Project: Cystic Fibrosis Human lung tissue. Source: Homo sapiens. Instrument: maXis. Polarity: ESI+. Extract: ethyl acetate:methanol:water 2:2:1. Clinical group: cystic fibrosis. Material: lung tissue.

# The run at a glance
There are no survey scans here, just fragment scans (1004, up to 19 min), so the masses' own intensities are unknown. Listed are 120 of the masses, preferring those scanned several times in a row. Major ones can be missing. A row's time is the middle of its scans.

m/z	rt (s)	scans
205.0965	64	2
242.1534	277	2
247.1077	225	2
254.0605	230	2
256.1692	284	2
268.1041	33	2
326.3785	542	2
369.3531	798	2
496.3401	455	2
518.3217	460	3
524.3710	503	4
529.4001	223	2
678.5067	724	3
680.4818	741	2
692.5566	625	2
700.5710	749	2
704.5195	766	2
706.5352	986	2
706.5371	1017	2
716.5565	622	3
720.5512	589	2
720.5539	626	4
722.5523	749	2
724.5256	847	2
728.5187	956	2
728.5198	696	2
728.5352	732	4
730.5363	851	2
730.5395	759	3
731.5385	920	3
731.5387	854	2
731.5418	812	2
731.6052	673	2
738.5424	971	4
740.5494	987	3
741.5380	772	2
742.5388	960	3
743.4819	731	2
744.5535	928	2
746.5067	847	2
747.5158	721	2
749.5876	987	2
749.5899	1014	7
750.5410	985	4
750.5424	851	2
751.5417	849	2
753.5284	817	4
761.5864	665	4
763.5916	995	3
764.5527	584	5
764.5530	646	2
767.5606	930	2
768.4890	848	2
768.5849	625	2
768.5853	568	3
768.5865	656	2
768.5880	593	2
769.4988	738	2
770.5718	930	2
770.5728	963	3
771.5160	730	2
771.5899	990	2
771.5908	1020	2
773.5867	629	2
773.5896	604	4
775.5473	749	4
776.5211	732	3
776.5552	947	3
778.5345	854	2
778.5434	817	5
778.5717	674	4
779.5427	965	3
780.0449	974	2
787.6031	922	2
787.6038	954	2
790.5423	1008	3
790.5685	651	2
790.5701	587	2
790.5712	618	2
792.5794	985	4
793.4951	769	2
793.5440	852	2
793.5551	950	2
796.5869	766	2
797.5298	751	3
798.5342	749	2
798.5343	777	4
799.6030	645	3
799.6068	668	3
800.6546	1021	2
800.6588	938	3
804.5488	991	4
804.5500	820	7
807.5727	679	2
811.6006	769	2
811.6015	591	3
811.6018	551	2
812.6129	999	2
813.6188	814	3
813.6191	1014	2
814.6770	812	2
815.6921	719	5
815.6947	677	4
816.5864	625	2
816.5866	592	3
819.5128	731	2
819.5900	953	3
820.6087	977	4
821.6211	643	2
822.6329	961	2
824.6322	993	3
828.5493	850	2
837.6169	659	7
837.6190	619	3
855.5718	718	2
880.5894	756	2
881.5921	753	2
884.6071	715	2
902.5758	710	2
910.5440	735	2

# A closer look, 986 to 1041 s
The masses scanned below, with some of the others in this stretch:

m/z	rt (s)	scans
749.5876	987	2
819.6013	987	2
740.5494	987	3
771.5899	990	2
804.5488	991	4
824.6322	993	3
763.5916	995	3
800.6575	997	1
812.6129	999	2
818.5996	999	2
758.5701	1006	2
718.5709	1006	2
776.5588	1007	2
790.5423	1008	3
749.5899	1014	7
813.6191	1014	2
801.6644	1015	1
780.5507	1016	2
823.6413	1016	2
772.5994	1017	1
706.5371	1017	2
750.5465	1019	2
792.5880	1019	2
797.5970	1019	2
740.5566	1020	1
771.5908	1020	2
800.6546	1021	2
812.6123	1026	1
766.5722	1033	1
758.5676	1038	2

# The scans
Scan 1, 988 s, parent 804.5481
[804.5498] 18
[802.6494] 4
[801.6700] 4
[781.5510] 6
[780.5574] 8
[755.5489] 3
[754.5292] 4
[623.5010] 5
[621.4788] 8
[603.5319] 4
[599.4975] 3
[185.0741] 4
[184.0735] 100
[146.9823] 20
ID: Probably PC 38:7, C46H78NO8P, as [M+H]+. (p = 0.90)

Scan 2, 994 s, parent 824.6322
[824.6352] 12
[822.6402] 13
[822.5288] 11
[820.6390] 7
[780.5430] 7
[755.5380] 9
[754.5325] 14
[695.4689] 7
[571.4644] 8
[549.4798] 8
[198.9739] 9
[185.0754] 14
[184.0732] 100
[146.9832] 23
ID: Tentatively the lipid SM 42:5;O3 (C47H87N2O7P, [M+H]+). The selected precursor is its M+1 isotope peak. (p = 0.65)

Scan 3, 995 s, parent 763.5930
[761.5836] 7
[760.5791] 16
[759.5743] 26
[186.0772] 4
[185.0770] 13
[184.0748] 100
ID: Best ion formula, uncertain: C41H84N2O8P+. Another ion of the same compound would help confirm this. (p = 0.54)

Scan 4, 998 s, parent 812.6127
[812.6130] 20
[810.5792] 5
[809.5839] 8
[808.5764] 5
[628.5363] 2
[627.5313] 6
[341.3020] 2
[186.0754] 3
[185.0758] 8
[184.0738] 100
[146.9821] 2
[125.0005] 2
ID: C46H87NO8P+; most likely C46H86NO8P as [M+H]+. No structure assigned. (p = 0.96). Likely class: Glycerophospholipids.
Annotated peaks:
- m/z 627.5313 C41H71O4+
- m/z 812.6130 C46H87NO8P+ (precursor)

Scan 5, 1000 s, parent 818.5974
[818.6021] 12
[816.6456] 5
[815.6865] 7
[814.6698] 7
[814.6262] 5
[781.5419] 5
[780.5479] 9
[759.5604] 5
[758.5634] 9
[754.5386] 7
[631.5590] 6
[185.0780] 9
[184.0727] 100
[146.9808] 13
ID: Probably PC 36:2;O2, C44H84NO10P, as [M+H]+. This scan alone may not settle the call. (p = 0.70).
Annotated peaks:
- m/z 754.5386 C42H77NO8P+
- m/z 758.5634 C42H81NO8P+ (loss of C2H4O2)
- m/z 759.5604 C42H80O9P+ (loss of C2H5NO)

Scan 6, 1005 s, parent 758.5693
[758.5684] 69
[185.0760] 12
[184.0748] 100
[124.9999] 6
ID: [M+H]+ of PC 34:2, C42H80NO8P (rule-based lipid annotation). Only the total of carbons and double bonds is known.

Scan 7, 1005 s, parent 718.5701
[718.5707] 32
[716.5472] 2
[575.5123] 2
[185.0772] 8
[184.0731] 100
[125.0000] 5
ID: Lipid: PC O-32:1 (C40H80NO7P, [M+H]+).

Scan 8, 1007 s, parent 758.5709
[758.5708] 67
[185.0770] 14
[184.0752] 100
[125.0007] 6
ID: Level 3: PC 34:2 | C42H80NO8P | [M+H]+.

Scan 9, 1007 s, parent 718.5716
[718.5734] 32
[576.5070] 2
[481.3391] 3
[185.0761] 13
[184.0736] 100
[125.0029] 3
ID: [M+H]+ of PC O-32:1, C40H80NO7P (rule-based lipid annotation).

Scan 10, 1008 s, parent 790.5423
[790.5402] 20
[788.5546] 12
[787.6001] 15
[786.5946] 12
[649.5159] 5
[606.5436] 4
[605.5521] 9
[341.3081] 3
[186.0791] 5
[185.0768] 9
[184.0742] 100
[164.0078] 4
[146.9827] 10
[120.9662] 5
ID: Best ion formula, uncertain: C45H77NO8P+.
Annotated peaks:
- m/z 605.5521 C39H73O4+ (loss of C6H4NO4P)
- m/z 790.5402 C45H77NO8P+ (precursor)

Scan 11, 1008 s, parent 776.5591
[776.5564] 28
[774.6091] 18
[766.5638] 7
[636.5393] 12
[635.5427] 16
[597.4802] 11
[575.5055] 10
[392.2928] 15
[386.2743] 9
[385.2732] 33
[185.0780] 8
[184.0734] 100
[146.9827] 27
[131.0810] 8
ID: Composition C45H79NO7P+; not identified further. (p = 0.94). Likely class: Glycerophospholipids.
Annotated peaks:
- m/z 575.5055 C37H67O4+
- m/z 635.5427 C43H71O3+ (loss of C2H8NO4P)
- m/z 776.5564 C45H79NO7P+ (precursor)

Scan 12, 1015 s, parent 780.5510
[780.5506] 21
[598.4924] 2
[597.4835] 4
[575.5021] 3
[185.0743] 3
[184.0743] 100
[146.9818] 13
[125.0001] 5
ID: Best ion formula, uncertain: C42H80NNaO8P+. (p = 0.62) Likely class: Glycerophospholipids.

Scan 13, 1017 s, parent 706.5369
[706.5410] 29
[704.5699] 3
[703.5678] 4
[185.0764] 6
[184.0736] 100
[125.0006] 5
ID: Fragments are those of a phosphatidylcholine. Mass fits PC 30:0, C38H76NO8P, as [M+H]+.

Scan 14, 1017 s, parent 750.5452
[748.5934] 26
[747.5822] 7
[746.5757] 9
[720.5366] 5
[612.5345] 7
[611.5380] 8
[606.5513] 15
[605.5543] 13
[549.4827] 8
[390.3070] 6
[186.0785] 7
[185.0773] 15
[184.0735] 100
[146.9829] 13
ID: Tentatively palmitoyl monothiophosphatidylcholine, CCCCCCCCCCCCCCCC(=O)OCC(COP(=O)([O-])OCC[N+](C)(C)C)SC(=O)CCCCCCCCCCCCCCC or a related isomer (C40H80NO7PS, [M+H]+). (p = 0.61). Likely class: Glycerophospholipids.
Annotated peaks:
- m/z 390.3070 C21H44NO3S+
- m/z 605.5543 C39H73O4+
- m/z 720.5366 C39H79NO6PS+ (loss of CH2O)
Candidates for C40H80NO7PS [M+H]+, with the chance of each:
- 12% palmitoyl monothiophosphatidylcholine, CCCCCCCCCCCCCCCC(=O)OCC(COP(=O)([O-])OCC[N+](C)(C)C)SC(=O)CCCCCCCCCCCCCCC
- 88% other

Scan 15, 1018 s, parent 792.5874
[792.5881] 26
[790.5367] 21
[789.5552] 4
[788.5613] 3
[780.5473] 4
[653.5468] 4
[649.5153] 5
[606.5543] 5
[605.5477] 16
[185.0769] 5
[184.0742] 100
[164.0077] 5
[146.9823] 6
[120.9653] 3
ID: Tentatively the lipid PC O-38:6 (C46H82NO7P, [M+H]+). This scan alone may not settle the call. (p = 0.69).
Annotated peaks:
- m/z 606.5543 C35H77NO4P+ (loss of C11H6O3)
- m/z 792.5881 C46H83NO7P+ (precursor)

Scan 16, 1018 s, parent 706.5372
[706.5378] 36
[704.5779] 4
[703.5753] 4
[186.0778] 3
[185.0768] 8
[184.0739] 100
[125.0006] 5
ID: Fragments are those of a phosphatidylcholine. Mass fits PC 30:0, C38H76NO8P, as [M+H]+.

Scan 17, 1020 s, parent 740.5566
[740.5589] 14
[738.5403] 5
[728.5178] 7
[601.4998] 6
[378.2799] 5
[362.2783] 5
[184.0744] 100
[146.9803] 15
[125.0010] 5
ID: Tentatively the lipid PC O-34:4 (C42H78NO7P, [M+H]+). This scan alone may not settle the call. (p = 0.63)

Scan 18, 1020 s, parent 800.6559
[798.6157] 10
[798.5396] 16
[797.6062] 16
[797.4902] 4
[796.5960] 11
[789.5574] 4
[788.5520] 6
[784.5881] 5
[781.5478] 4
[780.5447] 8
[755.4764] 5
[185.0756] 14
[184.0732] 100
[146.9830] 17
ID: Tentatively the lipid PC O-38:2 (C46H90NO7P, [M+H]+). (p = 0.61)

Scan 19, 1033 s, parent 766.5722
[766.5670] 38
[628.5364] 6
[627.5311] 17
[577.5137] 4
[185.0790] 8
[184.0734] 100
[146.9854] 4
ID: Best ion formula, uncertain: C44H81NO7P+. (p = 0.87) Likely class: Glycerophospholipids.

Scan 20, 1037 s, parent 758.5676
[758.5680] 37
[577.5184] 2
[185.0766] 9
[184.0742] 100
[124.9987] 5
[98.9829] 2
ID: Fragments are those of a phosphatidylcholine. Mass fits PC 34:2, C42H80NO8P, as [M+H]+.

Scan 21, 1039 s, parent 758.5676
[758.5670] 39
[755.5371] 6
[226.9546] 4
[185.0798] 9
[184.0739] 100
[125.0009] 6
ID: Lipid: PC 34:2 (C42H80NO8P, [M+H]+).

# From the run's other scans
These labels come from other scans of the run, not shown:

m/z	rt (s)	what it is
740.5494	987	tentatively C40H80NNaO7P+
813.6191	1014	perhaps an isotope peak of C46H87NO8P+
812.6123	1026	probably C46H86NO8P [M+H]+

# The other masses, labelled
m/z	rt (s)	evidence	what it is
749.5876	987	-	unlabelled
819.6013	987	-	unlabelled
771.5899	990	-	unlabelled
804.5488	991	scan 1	likely PC 38:7, C46H78NO8P [M+H]+
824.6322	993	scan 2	perhaps an isotope peak of C47H88N2O7P+
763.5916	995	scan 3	tentatively C41H84N2O8P+
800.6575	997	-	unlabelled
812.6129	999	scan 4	probably C46H86NO8P [M+H]+
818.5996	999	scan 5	likely PC 36:2;O2, C44H84NO10P [M+H]+
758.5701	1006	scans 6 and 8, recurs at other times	PC 34:2, C42H80NO8P [M+H]+ (perhaps background, or a peak's tail)
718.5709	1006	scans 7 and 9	PC O-32:1, C40H80NO7P [M+H]+
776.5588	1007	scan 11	C45H79NO7P+
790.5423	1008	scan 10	tentatively C45H77NO8P+
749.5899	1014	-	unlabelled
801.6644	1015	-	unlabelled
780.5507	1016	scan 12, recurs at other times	tentatively C42H80NNaO8P+ (perhaps background, or a peak's tail)
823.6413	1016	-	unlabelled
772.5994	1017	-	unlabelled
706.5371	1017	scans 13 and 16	PC 30:0, C38H76NO8P [M+H]+
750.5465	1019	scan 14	tentatively palmitoyl monothiophosphatidylcholine or an isomer, C40H80NO7PS [M+H]+
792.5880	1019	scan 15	tentatively PC O-38:6, C46H82NO7P [M+H]+
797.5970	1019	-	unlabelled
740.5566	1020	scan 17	tentatively PC O-34:4, C42H78NO7P [M+H]+
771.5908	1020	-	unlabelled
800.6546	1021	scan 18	tentatively PC O-38:2, C46H90NO7P [M+H]+
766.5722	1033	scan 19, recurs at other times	tentatively C44H81NO7P+ (perhaps background, or a peak's tail)
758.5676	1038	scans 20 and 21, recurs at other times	PC 34:2, C42H80NO8P [M+H]+ (perhaps background, or a peak's tail)